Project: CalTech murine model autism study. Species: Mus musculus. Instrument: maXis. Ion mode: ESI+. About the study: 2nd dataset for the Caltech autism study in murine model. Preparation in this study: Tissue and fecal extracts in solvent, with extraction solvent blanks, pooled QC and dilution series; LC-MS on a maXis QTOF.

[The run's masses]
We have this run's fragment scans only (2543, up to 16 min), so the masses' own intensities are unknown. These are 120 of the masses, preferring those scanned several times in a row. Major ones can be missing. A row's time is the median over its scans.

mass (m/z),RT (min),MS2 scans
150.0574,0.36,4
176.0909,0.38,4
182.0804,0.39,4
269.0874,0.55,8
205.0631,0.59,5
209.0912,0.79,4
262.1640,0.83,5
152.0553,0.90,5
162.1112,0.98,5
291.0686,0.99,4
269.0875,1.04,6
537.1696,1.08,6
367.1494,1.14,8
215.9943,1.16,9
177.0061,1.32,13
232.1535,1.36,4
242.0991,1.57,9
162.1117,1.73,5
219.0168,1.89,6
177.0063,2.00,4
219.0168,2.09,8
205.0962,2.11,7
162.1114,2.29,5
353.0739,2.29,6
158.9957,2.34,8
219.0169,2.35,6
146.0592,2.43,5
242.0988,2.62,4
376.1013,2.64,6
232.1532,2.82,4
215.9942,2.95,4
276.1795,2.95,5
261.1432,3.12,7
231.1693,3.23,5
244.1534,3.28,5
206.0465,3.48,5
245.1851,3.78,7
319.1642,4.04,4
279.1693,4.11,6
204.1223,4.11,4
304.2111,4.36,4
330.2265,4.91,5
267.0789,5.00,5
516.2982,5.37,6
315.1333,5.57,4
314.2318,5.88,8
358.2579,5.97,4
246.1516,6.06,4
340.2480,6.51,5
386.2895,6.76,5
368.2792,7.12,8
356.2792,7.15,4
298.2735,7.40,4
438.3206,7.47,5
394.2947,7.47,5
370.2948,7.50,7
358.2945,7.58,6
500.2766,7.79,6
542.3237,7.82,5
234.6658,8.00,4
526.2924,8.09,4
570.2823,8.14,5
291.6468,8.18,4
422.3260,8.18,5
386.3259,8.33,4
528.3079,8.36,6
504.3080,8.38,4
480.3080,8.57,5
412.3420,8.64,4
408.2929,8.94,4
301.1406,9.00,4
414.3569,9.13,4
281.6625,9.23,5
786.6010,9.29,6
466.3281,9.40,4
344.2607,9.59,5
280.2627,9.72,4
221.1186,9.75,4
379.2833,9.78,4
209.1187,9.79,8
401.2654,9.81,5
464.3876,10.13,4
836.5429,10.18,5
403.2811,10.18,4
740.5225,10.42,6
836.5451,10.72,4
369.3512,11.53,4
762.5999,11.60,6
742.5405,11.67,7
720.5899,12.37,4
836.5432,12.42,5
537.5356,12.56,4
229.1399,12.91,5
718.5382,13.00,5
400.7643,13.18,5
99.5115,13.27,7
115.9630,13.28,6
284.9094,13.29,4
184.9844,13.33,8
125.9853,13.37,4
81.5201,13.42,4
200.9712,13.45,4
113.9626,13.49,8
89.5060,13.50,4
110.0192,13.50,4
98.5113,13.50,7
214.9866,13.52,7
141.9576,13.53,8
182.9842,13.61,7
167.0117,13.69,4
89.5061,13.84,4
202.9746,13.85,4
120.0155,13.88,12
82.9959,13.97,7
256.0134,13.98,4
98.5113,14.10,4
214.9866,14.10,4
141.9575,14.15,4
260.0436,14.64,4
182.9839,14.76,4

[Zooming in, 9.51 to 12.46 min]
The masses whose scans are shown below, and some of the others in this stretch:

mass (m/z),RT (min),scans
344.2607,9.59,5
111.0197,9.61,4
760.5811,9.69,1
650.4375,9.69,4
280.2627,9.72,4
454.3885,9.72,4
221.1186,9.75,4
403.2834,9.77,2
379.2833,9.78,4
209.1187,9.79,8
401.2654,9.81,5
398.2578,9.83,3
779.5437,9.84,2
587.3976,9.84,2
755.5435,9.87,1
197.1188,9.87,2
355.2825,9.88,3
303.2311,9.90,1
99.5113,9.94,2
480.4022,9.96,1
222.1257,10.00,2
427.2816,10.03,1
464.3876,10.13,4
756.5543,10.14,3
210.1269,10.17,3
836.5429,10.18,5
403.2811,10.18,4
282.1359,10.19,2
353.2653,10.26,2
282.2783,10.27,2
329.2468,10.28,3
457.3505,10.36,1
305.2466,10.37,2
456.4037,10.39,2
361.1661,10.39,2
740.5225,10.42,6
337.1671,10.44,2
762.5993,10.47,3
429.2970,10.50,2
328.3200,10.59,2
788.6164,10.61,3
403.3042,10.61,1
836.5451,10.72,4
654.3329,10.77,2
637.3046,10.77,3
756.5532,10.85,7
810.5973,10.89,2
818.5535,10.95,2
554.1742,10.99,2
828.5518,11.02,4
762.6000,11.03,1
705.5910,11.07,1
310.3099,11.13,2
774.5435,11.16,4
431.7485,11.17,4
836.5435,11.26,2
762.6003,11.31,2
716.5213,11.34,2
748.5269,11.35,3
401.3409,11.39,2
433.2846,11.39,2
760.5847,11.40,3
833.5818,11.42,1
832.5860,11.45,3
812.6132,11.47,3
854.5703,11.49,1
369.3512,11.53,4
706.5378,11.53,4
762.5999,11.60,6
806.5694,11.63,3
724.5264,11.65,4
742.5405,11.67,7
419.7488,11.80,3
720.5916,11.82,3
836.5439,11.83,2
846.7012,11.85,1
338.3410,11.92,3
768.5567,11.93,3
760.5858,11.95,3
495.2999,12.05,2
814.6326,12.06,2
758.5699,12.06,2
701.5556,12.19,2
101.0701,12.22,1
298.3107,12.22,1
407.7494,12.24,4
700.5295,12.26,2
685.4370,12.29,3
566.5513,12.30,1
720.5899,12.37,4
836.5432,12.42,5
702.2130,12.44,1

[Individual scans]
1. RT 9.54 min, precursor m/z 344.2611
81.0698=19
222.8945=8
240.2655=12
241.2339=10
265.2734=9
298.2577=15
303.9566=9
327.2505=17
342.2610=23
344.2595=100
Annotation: Best ion formula, uncertain: C19H38NO2S+. This scan alone may not settle the call.

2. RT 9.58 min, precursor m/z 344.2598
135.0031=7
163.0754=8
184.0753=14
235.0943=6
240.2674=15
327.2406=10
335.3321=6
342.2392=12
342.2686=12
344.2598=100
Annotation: Tentative formulas, best first: C22H34NO2+, score 0.26. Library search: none.

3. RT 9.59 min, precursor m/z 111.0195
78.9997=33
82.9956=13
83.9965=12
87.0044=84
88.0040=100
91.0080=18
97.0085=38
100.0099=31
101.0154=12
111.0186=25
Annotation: No formula scored well. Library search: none.

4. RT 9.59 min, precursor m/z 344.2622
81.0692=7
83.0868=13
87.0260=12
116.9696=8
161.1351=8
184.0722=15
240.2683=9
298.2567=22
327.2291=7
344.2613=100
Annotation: Losses from the precursor: CH2O2 to 298.2567. By mass alone: 81.0692 C6H9+. No formula scored well. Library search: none.

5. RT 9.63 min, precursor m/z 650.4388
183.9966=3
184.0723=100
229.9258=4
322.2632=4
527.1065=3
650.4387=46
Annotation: Probably PC 25:1;O, C33H64NO9P, as [M+H]+. Confidence 0.74.
Peaks: 184.0723 = C5H15NO4P+

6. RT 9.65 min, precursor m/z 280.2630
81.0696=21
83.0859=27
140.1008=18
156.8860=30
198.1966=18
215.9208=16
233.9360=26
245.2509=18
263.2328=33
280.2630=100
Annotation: Best ion formula, uncertain: C18H34NO+. Much of the strong signal is not assigned to this ion.

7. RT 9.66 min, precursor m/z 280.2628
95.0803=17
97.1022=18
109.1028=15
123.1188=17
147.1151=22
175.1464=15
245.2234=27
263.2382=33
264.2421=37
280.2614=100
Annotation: Ion formula C18H34NO+; adduct and structure open. May be an in-source fragment.

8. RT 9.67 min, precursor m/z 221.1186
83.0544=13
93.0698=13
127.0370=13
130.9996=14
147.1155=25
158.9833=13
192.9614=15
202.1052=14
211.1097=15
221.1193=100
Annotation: By mass alone: 93.0698 C7H9+. No formula scored well. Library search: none.

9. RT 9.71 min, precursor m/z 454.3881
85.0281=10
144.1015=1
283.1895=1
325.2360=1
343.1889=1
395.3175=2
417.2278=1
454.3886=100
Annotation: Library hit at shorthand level: CAR 20:1 | C27H51NO4 | [M+H]+. Compound class: acylcarnitine.
Peaks: 85.0281 = C4H5O2+ | 144.1015 = C7H14NO2+ | 283.1895 = C16H27O4+ | 325.2360 = C19H33O4+ | 454.3886 = C27H52NO4+ (precursor)

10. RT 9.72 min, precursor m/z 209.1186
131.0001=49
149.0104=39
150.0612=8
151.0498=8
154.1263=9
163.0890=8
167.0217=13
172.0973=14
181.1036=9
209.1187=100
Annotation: No formula scored well. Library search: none.

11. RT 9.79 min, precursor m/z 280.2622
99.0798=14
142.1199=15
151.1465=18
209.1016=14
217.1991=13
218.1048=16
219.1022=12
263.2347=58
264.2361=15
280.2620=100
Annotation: Ion formula C18H34NO+; adduct and structure open.

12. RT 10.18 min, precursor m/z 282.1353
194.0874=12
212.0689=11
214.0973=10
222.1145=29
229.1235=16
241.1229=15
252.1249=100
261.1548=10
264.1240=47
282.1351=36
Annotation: Losses from the precursor: H2O to 264.1240, CH2O to 252.1249, C2H4O2 to 222.1145. Tentative formulas, best first: C14H21ClN3O+, score 0.16. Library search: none.

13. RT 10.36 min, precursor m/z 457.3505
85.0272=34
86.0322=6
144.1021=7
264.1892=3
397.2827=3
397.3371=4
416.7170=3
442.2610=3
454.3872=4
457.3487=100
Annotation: By mass alone: 144.1021 C7H14NO2+, 85.0272 C4H5O2+. No formula scored well. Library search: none.

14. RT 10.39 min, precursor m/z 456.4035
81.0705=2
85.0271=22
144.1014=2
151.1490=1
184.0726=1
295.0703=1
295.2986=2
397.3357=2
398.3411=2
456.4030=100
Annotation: Ion formula C27H54NO4+; adduct and structure open. Confidence 0.99. Likely class: Fatty Acyls.
Peaks: 81.0705 = C6H9+ | 85.0271 = C4H5O2+ | 144.1014 = C7H14NO2+ | 295.2986 = C20H39O+ | 456.4030 = C27H54NO4+ (precursor)

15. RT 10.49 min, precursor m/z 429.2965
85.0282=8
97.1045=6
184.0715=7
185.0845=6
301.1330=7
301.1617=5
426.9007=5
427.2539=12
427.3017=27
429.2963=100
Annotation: By mass alone: 85.0282 C4H5O2+. No formula scored well. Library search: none.

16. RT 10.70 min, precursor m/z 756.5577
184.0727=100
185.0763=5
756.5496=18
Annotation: Ion C42H79NO8P+, likely [M+H]+ of C42H78NO8P; structure open. Confidence 0.98. Likely class: Glycerophospholipids.
Peaks: 184.0727 = C5H15NO4P+ | 756.5496 = C42H79NO8P+ (precursor)

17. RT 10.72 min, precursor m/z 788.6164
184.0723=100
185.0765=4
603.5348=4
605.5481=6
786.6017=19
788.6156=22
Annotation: phosphatidylcholine; PC 36:1; C44H86NO8P; [M+H]+.
Peaks: 184.0723 = C5H15NO4P+ | 605.5481 = C39H73O4+ | 788.6156 = C44H87NO8P+ (precursor)

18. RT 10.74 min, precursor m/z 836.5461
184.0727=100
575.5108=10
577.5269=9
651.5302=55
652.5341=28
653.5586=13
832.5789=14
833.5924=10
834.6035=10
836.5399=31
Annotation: Fragments are those of a phosphatidylserine. Mass fits PS 40:6, C46H78NO10P, as [M+H]+.
Peaks: 575.5108 = C34H72O4P+ | 836.5399 = C46H79NO10P+ (precursor)

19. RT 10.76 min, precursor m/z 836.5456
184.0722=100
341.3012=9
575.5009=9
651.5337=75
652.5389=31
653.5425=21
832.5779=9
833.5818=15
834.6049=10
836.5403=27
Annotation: Ion C46H79NO10P+, likely [M+H]+ of C46H78NO10P; structure open. Confidence 0.96. Likely class: Glycerophospholipids.
Peaks: 184.0722 = C5H15NO4P+ | 341.3012 = C21H41O3+ | 575.5009 = C37H67O4+ | 836.5403 = C46H79NO10P+ (precursor)

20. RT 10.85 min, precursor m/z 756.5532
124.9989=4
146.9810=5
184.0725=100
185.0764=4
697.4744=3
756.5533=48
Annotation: Ion C42H79NO8P+, likely [M+H]+ of C42H78NO8P; structure open. Confidence 0.96. Likely class: Glycerophospholipids.
Peaks: 184.0725 = C5H15NO4P+ | 756.5533 = C42H79NO8P+ (precursor)

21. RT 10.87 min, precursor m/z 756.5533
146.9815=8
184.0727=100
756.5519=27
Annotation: Ion C42H79NO8P+, likely [M+H]+ of C42H78NO8P; structure open. Confidence 0.97. Likely class: Glycerophospholipids.
Peaks: 184.0727 = C5H15NO4P+ | 756.5519 = C42H79NO8P+ (precursor)

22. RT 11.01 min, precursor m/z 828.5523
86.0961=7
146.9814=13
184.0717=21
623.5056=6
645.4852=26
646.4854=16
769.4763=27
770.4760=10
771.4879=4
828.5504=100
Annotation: Ion formula C46H80NNaO8P+; adduct and structure open. Confidence 0.98. Likely class: Glycerophospholipids.
Peaks: 86.0961 = C5H12N+ | 146.9814 = C2H5NaO4P+ | 769.4763 = C43H71NaO8P+ loss of C3H9N | 771.4879 = C43H73NaO8P+ loss of C3H7N | 828.5504 = C46H80NNaO8P+ (precursor)

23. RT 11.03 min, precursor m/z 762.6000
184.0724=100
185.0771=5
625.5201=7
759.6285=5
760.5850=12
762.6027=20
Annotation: Fragments are those of a phosphatidylcholine. Mass fits PC 34:0, C42H84NO8P, as [M+H]+.
Peaks: 184.0724 = C5H15NO4P+ | 762.6027 = C42H85NO8P+ (precursor)

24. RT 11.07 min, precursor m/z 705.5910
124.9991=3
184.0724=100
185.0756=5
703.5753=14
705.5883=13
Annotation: Fragments are those of a sphingomyelin. Mass fits SM 34:0;O2, C39H81N2O6P, as [M+H]+.
Peaks: 184.0724 = C5H15NO4P+ | 705.5883 = C39H82N2O6P+ (precursor)

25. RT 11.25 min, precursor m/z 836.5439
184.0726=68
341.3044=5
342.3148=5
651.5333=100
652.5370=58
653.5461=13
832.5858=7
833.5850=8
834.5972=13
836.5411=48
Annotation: Lipid: PS 40:6 (C46H78NO10P, [M+H]+). Only the total of carbons and double bonds is known.
Peaks: 341.3044 = C21H41O3+ | 342.3148 = C24H40N+ | 653.5461 = C43H73O4+ | 836.5411 = C46H79NO10P+ (precursor)

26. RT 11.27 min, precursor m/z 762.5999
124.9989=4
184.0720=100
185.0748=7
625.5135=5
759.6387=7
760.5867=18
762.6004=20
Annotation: Lipid: PC 34:0 (C42H84NO8P, [M+H]+). Sum composition; the individual chains are not resolved.
Peaks: 184.0720 = C5H15NO4P+ | 762.6004 = C42H85NO8P+ (precursor)

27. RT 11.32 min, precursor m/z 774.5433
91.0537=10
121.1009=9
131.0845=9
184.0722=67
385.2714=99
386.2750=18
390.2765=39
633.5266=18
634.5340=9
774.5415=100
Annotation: Ion formula C45H77NO7P+; adduct and structure open. Confidence 1.00. Likely class: Glycerophospholipids.
Peaks: 91.0537 = C7H7+ | 121.1009 = C9H13+ | 131.0845 = C10H11+ | 184.0722 = C5H15NO4P+ | 774.5415 = C45H77NO7P+ (precursor)

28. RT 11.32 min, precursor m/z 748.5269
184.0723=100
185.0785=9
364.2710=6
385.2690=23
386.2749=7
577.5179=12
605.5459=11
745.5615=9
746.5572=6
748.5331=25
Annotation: Best ion formula, uncertain: C43H75NO7P+. Confidence 0.74. Likely class: Glycerophospholipids.
Peaks: 184.0723 = C5H15NO4P+ | 385.2690 = C18H42O6P+ | 577.5179 = C37H69O4+ | 605.5459 = C39H73O4+

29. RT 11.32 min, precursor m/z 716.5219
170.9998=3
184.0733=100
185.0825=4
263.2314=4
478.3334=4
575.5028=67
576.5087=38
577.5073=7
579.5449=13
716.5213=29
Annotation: Ion formula C39H75NO8P+; adduct and structure open. Confidence 1.00. Likely class: Glycerophospholipids.
Peaks: 184.0733 = C5H15NO4P+ | 575.5028 = C37H67O4+ | 576.5087 = C33H71NO4P+ | 716.5213 = C39H75NO8P+ (precursor)

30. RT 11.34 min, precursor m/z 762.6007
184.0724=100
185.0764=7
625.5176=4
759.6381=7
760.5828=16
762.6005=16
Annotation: [M+H]+ of PC 34:0, C42H84NO8P (rule-based lipid annotation).
Peaks: 184.0724 = C5H15NO4P+ | 625.5176 = C41H69O4+ | 762.6005 = C42H85NO8P+ (precursor)

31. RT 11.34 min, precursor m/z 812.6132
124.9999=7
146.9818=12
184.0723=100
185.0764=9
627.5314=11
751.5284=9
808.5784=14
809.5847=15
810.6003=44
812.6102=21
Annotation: Ion C46H87NO8P+, likely [M+H]+ of C46H86NO8P; structure open. Confidence 0.96. Likely class: Glycerophospholipids.
Peaks: 124.9999 = C2H6O4P+ | 184.0723 = C5H15NO4P+ | 627.5314 = C41H71O4+ | 812.6102 = C46H87NO8P+ (precursor)

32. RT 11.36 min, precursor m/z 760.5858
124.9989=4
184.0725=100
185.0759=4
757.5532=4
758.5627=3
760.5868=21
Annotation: Lipid: PC 34:1 (C42H82NO8P, [M+H]+).
Peaks: 124.9989 = C2H6O4P+ | 184.0725 = C5H15NO4P+ | 760.5868 = C42H83NO8P+ (precursor)

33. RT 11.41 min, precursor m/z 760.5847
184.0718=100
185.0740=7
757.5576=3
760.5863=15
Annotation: PC 34:1, C42H82NO8P, [M+H]+; phosphatidylcholine by its class-specific fragments.
Peaks: 184.0718 = C5H15NO4P+ | 760.5863 = C42H83NO8P+ (precursor)

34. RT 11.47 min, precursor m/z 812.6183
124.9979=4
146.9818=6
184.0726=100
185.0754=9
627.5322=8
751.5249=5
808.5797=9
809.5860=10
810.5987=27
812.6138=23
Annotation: Ion C46H87NO8P+, likely [M+H]+ of C46H86NO8P; structure open. Confidence 0.97. Likely class: Glycerophospholipids.
Peaks: 184.0726 = C5H15NO4P+ | 627.5322 = C41H71O4+ | 812.6138 = C46H87NO8P+ (precursor)

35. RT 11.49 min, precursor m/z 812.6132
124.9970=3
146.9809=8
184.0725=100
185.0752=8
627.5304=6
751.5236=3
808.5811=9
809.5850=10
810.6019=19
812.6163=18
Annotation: Ion C46H87NO8P+, likely [M+H]+ of C46H86NO8P; structure open. Confidence 0.98. Likely class: Glycerophospholipids.
Peaks: 184.0725 = C5H15NO4P+ | 627.5304 = C41H71O4+ | 812.6163 = C46H87NO8P+ (precursor)

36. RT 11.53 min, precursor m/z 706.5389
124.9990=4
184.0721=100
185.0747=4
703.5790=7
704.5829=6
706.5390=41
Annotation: phosphatidylcholine; PC 30:0; C38H76NO8P; [M+H]+.
Peaks: 124.9990 = C2H6O4P+ | 184.0721 = C5H15NO4P+ | 706.5390 = C38H77NO8P+ (precursor)

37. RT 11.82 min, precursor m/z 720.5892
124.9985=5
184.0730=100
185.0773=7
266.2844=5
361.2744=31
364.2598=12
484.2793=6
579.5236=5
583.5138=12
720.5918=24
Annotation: ether phosphatidylcholine; PC O-32:0; C40H82NO7P; [M+H]+.
Peaks: 124.9985 = C2H6O4P+ | 184.0730 = C5H15NO4P+ | 266.2844 = C18H36N+ | 720.5918 = C40H83NO7P+ (precursor)

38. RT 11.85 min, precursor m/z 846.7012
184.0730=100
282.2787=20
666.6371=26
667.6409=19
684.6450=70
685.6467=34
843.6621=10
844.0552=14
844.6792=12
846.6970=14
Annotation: Losses from the precursor: C6H10O5 to 684.6450, C6H12O6 to 666.6371. No formula scored well. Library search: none. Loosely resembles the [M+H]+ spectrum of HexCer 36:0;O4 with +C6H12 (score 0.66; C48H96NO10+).

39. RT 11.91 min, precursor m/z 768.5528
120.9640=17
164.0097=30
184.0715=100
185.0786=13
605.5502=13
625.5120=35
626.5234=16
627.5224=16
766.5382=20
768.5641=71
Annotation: Best ion formula, uncertain: C43H79NO8P+. Confidence 0.87. Likely class: Glycerophospholipids.
Peaks: 164.0097 = C4H7NO4P+ | 184.0715 = C5H15NO4P+ | 626.5234 = C37H73NO4P+

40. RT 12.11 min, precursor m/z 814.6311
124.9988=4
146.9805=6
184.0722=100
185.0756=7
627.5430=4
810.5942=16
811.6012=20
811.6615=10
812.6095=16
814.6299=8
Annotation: Ion C46H89NO8P+, likely [M+H]+ of C46H88NO8P; structure open. Confidence 0.98. Likely class: Glycerophospholipids.
Peaks: 184.0722 = C5H15NO4P+ | 814.6299 = C46H89NO8P+ (precursor)

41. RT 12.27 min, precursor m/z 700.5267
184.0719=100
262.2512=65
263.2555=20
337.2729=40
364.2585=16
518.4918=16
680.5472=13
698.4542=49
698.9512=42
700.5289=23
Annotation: Ion formula C39H75NO7P+; adduct and structure open. Confidence 0.92. Likely class: Glycerophospholipids.
Peaks: 184.0719 = C5H15NO4P+ | 262.2512 = C18H32N+ | 337.2729 = C21H37O3+ | 364.2585 = C18H39NO4P+ | 518.4918 = C34H64NO2+ | 700.5289 = C39H75NO7P+ (precursor)

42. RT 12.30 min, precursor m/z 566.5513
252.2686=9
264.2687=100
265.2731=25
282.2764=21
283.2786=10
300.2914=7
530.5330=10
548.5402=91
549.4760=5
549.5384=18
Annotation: ceramide; Cer 18:1;O2/18:0; C36H71NO3; [M+H]+. Double-bond positions are not determined.
Peaks: 252.2686 = C17H34N+ | 264.2687 = C18H34N+ | 282.2764 = C18H36NO+ | 548.5402 = C36H70NO2+ loss of H2O

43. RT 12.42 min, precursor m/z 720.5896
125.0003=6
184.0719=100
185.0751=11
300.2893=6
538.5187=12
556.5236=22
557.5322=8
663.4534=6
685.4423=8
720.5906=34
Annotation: ether phosphatidylcholine; PC O-32:0; C40H82NO7P; [M+H]+.
Peaks: 184.0719 = C5H15NO4P+ | 300.2893 = C18H38NO2+ | 538.5187 = C34H68NO3+ | 720.5906 = C40H83NO7P+ (precursor)

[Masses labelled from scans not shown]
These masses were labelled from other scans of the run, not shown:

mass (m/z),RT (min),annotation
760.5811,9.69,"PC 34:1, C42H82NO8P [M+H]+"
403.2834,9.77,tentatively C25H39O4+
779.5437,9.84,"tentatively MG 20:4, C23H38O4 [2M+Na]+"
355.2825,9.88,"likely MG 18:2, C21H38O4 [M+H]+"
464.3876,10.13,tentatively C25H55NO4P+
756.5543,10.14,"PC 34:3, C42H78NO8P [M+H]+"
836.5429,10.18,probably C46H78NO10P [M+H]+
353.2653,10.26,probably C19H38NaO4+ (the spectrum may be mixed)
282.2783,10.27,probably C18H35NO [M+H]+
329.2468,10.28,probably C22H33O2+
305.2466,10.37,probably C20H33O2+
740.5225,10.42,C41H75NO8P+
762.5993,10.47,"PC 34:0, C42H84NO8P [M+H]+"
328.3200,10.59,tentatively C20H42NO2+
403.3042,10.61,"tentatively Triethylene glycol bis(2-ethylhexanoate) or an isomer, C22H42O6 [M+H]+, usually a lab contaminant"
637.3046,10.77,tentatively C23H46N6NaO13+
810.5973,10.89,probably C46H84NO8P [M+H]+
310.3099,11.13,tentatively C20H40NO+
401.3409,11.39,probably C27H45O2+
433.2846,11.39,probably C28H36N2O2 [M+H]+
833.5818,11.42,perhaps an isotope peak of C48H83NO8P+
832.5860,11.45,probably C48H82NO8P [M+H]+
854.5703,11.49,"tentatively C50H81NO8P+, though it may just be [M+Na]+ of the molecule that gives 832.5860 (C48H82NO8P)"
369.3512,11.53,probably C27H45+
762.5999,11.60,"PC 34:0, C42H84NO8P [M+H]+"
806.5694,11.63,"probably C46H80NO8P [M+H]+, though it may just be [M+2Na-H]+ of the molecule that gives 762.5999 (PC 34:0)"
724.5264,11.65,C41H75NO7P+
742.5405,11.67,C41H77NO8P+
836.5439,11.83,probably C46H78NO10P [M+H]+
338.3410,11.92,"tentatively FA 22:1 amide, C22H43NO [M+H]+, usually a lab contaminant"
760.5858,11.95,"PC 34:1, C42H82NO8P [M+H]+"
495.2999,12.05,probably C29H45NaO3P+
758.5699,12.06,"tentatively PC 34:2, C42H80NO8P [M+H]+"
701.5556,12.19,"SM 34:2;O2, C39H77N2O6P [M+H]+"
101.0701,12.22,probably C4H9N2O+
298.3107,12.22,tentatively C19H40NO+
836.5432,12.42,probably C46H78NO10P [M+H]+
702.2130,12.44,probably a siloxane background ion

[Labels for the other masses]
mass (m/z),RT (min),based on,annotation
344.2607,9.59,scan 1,tentatively C19H38NO2S+
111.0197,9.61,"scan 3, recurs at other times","unknown (perhaps background, or a peak's tail)"
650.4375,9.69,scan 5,"likely PC 25:1;O, C33H64NO9P [M+H]+"
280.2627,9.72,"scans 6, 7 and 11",tentatively C18H34NO+ (the spectrum may be mixed)
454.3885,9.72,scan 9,"putatively CAR 20:1, C27H51NO4 [M+H]+"
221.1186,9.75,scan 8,unknown
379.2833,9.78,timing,probably [M+H]+ of the molecule that gives 779.5437 (tentatively MG 20:4)
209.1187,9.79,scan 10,unknown
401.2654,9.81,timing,probably [M+Na]+ of the molecule that gives 779.5437 (tentatively MG 20:4)
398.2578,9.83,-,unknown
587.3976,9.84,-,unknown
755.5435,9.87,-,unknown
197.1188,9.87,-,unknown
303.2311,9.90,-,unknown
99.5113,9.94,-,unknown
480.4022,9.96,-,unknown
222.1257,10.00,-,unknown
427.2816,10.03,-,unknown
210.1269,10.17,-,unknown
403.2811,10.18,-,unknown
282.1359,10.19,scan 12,unknown
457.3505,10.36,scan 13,unknown
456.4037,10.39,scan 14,C27H54NO4+
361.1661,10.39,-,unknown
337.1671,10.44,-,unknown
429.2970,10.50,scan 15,unknown
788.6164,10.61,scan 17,"PC 36:1, C44H86NO8P [M+H]+"
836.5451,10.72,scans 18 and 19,"PS 40:6, C46H78NO10P [M+H]+"
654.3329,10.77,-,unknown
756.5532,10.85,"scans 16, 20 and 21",probably C42H78NO8P [M+H]+
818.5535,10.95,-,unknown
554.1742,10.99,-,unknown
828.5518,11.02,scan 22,C46H80NNaO8P+
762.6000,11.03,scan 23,"PC 34:0, C42H84NO8P [M+H]+"
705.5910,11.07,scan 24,"SM 34:0;O2, C39H81N2O6P [M+H]+"
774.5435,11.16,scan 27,C45H77NO7P+
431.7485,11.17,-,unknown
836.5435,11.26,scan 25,"PS 40:6, C46H78NO10P [M+H]+"
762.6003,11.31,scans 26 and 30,"PC 34:0, C42H84NO8P [M+H]+"
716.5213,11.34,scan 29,C39H75NO8P+
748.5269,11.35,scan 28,tentatively C43H75NO7P+
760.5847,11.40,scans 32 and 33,"PC 34:1, C42H82NO8P [M+H]+"
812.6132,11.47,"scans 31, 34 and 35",probably C46H86NO8P [M+H]+
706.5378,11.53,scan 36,"PC 30:0, C38H76NO8P [M+H]+"
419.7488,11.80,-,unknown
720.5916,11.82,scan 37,"PC O-32:0, C40H82NO7P [M+H]+"
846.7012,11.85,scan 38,unknown
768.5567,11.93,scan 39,tentatively C43H79NO8P+
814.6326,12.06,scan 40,probably C46H88NO8P [M+H]+
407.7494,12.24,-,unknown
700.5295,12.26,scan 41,C39H75NO7P+
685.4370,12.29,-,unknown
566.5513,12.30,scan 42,"Cer 18:1;O2/18:0, C36H71NO3 [M+H]+"
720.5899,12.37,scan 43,"PC O-32:0, C40H82NO7P [M+H]+"

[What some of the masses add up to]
- At 9.84 min, 3 masses probably come from one molecule, tentatively MG 20:4 (C23H38O4): 779.5437 [2M+Na]+, 379.2833 [M+H]+ and 401.2654 [M+Na]+.